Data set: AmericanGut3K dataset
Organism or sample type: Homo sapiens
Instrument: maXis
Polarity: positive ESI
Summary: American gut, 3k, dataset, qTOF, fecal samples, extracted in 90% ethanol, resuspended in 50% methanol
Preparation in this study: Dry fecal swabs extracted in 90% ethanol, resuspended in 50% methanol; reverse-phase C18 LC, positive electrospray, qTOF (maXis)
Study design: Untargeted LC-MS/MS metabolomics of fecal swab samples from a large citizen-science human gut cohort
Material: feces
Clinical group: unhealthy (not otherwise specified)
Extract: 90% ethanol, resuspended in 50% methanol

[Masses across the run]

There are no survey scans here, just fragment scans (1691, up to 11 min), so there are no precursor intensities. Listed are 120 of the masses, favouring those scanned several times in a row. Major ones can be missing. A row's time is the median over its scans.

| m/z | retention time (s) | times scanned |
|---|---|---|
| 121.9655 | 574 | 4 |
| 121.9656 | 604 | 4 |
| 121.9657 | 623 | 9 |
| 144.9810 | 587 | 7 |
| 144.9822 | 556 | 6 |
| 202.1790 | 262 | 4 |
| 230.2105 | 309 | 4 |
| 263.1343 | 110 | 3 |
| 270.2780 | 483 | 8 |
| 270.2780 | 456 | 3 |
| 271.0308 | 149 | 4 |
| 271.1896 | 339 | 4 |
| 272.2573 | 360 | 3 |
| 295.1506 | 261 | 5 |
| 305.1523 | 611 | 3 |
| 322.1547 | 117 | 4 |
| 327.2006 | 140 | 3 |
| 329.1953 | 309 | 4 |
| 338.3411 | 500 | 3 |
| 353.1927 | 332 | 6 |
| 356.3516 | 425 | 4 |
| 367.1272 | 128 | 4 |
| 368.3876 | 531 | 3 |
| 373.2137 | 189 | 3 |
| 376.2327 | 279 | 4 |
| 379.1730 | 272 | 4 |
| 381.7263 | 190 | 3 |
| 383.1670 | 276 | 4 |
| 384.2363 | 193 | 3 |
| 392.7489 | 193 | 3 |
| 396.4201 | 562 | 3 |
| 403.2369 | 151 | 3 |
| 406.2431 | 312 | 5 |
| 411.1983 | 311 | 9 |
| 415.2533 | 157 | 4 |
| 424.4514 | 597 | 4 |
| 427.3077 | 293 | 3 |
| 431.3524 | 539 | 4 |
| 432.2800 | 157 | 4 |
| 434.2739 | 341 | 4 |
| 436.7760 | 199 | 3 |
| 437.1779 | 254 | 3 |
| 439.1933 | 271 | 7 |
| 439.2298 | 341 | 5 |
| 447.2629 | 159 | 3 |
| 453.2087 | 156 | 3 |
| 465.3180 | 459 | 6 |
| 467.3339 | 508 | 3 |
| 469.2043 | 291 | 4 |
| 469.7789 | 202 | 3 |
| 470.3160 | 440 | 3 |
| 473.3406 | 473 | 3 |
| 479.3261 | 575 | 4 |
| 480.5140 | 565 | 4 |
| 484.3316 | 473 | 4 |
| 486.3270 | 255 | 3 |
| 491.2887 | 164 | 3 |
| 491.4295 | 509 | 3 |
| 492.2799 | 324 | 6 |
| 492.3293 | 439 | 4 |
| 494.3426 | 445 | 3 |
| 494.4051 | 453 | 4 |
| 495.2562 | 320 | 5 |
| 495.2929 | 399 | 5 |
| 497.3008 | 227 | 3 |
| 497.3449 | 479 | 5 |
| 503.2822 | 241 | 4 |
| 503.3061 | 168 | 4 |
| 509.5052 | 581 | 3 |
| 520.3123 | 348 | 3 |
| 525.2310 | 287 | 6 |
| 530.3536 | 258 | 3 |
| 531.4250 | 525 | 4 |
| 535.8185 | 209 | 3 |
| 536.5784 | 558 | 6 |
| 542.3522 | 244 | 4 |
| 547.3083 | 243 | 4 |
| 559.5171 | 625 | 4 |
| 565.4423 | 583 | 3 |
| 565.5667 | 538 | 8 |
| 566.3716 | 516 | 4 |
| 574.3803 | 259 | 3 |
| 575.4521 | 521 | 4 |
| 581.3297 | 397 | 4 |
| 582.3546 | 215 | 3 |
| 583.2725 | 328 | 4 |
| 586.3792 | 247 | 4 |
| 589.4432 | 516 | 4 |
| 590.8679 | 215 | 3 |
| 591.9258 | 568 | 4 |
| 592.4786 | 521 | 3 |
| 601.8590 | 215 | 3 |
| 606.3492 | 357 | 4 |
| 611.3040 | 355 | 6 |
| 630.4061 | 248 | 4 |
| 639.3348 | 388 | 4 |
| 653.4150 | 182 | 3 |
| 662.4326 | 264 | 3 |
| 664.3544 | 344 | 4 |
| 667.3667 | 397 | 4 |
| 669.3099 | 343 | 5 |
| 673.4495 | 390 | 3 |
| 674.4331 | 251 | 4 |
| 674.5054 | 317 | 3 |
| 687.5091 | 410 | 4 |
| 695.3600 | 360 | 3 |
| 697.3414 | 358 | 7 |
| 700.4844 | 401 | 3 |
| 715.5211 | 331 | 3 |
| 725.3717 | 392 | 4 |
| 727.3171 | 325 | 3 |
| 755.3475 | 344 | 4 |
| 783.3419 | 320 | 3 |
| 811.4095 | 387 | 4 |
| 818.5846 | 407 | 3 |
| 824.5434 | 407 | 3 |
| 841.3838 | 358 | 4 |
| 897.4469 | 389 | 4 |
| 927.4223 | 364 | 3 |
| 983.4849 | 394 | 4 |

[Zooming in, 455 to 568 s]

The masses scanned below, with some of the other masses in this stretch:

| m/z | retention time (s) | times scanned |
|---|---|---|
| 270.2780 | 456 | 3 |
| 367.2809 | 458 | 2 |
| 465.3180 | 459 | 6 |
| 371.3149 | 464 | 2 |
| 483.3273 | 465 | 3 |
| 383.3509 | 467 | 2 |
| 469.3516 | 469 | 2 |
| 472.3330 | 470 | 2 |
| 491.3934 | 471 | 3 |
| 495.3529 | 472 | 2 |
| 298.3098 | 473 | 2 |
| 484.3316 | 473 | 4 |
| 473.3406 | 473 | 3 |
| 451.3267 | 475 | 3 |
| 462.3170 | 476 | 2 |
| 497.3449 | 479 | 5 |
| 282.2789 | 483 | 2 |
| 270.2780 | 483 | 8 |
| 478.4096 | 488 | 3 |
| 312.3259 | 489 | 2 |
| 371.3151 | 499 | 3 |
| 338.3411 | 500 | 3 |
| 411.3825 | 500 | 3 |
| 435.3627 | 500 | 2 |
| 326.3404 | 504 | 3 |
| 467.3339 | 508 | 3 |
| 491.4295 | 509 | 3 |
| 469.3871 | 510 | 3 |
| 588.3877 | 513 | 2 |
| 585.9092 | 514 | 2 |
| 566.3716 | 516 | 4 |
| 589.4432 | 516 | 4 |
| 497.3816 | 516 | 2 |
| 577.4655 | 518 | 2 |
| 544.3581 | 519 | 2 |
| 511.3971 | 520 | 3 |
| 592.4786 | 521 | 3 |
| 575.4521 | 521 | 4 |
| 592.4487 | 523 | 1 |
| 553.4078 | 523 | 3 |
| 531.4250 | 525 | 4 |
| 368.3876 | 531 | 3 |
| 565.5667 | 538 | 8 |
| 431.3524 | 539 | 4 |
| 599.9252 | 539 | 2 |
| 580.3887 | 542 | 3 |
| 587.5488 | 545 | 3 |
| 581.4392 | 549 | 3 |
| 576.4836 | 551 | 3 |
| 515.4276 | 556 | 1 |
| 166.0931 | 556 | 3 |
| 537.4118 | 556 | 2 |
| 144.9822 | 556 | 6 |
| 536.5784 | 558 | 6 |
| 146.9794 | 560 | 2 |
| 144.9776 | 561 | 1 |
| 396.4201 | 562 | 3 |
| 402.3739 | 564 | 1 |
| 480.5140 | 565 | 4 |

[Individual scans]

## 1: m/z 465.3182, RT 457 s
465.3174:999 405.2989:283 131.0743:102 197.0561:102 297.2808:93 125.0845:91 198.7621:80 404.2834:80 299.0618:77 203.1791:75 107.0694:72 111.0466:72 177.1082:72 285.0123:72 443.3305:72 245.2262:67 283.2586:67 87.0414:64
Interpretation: Ion formula probably C25H46NaO6+. This scan alone may not settle the call.

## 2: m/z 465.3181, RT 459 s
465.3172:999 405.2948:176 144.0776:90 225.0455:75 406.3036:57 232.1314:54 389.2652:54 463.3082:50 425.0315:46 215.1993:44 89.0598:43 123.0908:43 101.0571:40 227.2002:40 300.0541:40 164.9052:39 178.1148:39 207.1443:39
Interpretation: Ion formula probably C27H45O6+. This scan alone may not settle the call.

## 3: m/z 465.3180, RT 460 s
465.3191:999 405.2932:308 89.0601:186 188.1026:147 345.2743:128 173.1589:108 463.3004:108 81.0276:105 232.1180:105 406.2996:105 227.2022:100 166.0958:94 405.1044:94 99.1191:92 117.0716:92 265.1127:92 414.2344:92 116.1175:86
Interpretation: Ion formula probably C25H46NaO6+.

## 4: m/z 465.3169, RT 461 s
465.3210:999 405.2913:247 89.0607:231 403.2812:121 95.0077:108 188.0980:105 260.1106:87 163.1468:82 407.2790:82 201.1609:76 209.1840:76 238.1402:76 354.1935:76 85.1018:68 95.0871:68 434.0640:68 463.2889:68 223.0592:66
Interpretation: Ion formula probably C25H46NaO6+. This scan alone may not settle the call.

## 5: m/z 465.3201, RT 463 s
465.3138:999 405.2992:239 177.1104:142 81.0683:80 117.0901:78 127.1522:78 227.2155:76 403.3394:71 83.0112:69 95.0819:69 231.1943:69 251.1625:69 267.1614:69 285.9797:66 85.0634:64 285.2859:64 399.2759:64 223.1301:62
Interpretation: Mass differences fit C2H4O2 to 405.2992.

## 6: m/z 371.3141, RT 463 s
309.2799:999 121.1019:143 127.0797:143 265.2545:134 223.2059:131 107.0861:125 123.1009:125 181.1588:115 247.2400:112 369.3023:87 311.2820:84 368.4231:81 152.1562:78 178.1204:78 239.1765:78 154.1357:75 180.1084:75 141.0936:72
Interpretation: Composition C22H43O4+; not identified further. This scan alone may not settle the call. Confidence 0.95.
Assigned peaks:
- 309.2799: C20H37O2+
- 223.2059: C15H27O+
- 181.1588: C12H21O+
- 121.1019: C9H13+
- 107.0861: C8H11+

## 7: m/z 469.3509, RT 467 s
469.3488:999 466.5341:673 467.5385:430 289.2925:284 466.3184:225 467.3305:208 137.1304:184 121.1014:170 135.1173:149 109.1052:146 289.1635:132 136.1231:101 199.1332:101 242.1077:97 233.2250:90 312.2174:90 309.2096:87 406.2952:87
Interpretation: Ion formula probably C27H49O6+. This scan alone may not settle the call.

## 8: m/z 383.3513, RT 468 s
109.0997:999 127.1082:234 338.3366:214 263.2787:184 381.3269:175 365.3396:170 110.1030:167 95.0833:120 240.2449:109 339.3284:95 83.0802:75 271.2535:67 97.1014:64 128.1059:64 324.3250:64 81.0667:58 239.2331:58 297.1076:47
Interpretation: Composition C24H47O3+; not identified further. This scan alone may not settle the call.

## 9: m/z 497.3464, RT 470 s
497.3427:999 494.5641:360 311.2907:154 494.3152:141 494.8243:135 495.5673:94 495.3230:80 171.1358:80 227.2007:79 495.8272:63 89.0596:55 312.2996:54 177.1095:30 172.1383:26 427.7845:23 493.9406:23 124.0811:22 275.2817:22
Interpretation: Ion formula probably C28H49O7+. This scan alone may not settle the call.

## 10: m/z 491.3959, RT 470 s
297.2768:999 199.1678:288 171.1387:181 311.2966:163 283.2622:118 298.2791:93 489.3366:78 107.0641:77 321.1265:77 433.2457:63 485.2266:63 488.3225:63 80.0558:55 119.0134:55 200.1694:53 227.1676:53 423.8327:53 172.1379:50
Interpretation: C27H55O7+; most likely C27H54O7 as [M+H]+. No structure assigned. This scan alone may not settle the call. Confidence 0.83.
Structure candidates for C27H54O7 [M+H]+, most likely first:
- CCCCCCCCCCCCCCCCC(=O)OCCOCCOCCOCCOCCO (in silico) 0.14
- none of these 0.86
Assigned peaks:
- 297.2768: C19H37O2+
- 283.2622: C18H35O2+
- 199.1678: C12H23O2+

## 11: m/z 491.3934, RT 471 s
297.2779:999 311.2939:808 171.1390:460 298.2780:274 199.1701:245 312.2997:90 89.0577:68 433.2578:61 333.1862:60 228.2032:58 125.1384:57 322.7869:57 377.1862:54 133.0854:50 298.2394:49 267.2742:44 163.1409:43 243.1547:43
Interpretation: C27H55O7+; most likely C27H54O7 as [M+H]+. No structure assigned. This scan alone may not settle the call. Confidence 0.91.
Structure candidates for C27H54O7 [M+H]+, most likely first:
- CCCCCCCCCCCCCCCCC(=O)OCCOCCOCCOCCOCCO (in silico) 0.15
- none of these 0.85
Assigned peaks:
- 311.2939: C20H39O2+
- 297.2779: C19H37O2+
- 199.1701: C12H23O2+

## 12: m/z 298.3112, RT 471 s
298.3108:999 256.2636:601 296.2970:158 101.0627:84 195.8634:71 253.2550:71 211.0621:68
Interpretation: C19H40NO+; most likely C19H39NO as [M+H]+. No structure assigned. Confidence 0.80.
Structure candidates for C19H39NO [M+H]+, most likely first:
- Hexadecanoic acid propylamide, CCCCCCCCCCCCCCCC(=O)NCCC 0.12
- Palmitoylisopropylamide, CCCCCCCCCCCCCCCC(=O)NC(C)C 0.08
- none of these 0.80
Assigned peaks:
- 298.3108: C19H40NO+ (precursor)
- 256.2636: C16H34NO+

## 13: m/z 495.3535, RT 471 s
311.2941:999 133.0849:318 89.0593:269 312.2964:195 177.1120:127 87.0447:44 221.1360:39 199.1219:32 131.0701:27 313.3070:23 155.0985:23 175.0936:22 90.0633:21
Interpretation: Ion formula probably C24H52N2O6P+. This scan alone may not settle the call. Confidence 0.70.
Assigned peaks:
- 311.2941: C20H39O2+
- 87.0447: C4H7O2+

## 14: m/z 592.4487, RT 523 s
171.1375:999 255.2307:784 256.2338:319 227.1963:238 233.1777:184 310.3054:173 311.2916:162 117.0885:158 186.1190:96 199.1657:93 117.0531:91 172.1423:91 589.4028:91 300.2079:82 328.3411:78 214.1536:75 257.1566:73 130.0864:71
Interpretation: Small ions: 130.0864 C6H12NO2+.

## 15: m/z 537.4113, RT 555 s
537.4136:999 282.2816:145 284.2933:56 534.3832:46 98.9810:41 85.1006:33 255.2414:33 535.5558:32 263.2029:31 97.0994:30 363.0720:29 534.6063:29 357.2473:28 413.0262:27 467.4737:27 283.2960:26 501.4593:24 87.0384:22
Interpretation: Ion formula probably C30H58NaO6+. Another ion of the same compound would help confirm this.

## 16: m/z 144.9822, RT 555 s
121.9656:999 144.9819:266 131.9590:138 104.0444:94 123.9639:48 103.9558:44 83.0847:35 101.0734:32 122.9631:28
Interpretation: Reads as inorganic or metal-containing ion. Confidence 0.80.

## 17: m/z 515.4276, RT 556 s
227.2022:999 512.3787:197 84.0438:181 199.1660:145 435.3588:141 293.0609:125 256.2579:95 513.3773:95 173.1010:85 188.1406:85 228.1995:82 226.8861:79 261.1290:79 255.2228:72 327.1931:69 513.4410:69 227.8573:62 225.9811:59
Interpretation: Ion formula probably C30H59O6+. This scan alone may not settle the call.

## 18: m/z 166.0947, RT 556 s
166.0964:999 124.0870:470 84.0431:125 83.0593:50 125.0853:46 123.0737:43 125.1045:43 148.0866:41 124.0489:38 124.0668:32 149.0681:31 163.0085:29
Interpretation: Ion formula probably C10H13O2+. The selected precursor is its M+1 isotope peak. Confidence 0.58.

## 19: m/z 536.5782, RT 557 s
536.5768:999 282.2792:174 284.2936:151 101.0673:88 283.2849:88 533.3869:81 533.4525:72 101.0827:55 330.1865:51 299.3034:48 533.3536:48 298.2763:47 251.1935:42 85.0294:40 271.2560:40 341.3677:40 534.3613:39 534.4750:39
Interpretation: Ion formula probably C36H74NO+. This scan alone may not settle the call.

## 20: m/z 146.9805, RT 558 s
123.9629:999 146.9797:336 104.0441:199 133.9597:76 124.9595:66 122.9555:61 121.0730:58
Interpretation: Reads as inorganic or metal-containing ion. Confidence 0.80.

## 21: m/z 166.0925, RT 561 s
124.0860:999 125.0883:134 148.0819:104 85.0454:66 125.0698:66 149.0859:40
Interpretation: Mass differences fit H2O to 148.0819.

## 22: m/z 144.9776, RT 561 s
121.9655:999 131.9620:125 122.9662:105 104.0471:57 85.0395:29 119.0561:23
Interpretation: Reads as inorganic or metal-containing ion. Confidence 0.80.

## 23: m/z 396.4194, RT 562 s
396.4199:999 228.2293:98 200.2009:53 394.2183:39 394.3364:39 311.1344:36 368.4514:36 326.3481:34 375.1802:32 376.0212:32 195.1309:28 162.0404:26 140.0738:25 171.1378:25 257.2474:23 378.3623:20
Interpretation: Ion formula probably C26H54NO+.

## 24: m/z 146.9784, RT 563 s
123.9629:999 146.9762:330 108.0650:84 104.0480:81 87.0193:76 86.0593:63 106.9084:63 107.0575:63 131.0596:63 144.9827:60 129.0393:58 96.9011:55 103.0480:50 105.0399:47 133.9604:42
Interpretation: Not annotated.

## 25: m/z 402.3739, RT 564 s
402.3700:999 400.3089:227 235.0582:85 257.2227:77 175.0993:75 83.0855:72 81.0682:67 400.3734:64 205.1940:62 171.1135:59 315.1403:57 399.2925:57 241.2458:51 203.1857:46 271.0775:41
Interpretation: Ion formula probably C27H48NO+. This scan alone may not settle the call.

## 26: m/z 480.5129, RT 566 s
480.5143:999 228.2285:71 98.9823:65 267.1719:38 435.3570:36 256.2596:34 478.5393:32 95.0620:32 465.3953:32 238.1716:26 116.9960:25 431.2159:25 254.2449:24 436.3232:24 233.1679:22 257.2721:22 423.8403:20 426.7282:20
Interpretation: Ion formula probably C32H66NO+. This scan alone may not settle the call.

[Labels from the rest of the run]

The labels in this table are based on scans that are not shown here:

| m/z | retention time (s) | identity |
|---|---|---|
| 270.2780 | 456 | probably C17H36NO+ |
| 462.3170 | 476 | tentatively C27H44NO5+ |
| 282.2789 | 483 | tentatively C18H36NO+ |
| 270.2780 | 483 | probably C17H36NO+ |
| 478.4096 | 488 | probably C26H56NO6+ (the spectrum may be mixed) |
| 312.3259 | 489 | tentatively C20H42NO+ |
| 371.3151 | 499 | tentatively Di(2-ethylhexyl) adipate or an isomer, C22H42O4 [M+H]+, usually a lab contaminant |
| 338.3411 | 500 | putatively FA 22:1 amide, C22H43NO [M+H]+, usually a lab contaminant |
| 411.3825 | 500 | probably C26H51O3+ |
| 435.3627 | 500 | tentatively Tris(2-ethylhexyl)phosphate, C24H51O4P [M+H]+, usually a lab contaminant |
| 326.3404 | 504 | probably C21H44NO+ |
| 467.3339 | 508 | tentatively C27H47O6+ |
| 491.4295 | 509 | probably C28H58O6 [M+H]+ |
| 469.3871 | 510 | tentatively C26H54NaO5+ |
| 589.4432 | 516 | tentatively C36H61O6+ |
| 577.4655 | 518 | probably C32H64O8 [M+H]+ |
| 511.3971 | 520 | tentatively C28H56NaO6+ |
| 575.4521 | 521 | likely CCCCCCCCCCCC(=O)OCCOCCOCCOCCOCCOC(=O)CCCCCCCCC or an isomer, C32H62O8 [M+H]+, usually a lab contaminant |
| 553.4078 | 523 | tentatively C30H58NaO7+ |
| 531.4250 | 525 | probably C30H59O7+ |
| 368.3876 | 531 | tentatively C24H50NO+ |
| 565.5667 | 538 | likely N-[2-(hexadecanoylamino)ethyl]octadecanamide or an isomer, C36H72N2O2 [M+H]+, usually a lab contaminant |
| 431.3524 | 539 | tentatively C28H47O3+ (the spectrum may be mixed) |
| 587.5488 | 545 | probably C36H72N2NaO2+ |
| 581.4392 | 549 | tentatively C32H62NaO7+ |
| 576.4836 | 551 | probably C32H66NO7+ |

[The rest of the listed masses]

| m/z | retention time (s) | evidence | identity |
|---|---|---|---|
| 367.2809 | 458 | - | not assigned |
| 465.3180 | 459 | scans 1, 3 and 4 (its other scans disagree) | tentatively C25H46NaO6+ |
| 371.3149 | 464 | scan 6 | probably C22H43O4+ |
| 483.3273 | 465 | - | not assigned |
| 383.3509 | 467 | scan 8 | probably C24H47O3+ |
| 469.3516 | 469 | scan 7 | tentatively C27H49O6+ |
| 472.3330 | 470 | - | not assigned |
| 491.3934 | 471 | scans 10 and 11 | probably C27H54O7 [M+H]+ |
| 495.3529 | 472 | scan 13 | tentatively C24H52N2O6P+ |
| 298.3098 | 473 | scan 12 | probably C19H39NO [M+H]+ |
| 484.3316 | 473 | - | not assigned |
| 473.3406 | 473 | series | likely an ethoxylated polymer, one of a series 44.026 Da apart in neutral mass |
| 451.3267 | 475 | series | likely an ethoxylated polymer, one of a series 44.026 Da apart in neutral mass |
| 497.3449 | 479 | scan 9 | tentatively C28H49O7+ |
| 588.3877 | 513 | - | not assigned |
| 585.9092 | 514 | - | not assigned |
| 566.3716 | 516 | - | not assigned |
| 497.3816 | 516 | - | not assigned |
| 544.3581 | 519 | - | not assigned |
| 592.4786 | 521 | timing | probably [M+NH4]+ of the molecule that gives 575.4521 (C32H62O8), usually a lab contaminant |
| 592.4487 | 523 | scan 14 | not assigned |
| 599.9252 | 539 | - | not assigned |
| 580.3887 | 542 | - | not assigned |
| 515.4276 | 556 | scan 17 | tentatively C30H59O6+ |
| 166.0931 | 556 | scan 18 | perhaps an isotope peak of C10H13O2+ |
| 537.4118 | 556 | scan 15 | tentatively C30H58NaO6+ |
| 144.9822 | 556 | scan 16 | probably an inorganic or metal-containing ion |
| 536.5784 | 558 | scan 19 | tentatively C36H74NO+ |
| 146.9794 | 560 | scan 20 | probably an inorganic or metal-containing ion |
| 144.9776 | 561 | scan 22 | probably an inorganic or metal-containing ion |
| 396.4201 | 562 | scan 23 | tentatively C26H54NO+ |
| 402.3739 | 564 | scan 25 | tentatively C27H48NO+ |
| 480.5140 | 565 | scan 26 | tentatively C32H66NO+ |

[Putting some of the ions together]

- At 521 s, 2 masses probably come from one molecule, likely CCCCCCCCCCCC(=O)OCCOCCOCCOCCOCCOC(=O)CCCCCCCCC or an isomer (C32H62O8), usually a lab contaminant: 575.4521 [M+H]+ and 592.4786 [M+NH4]+.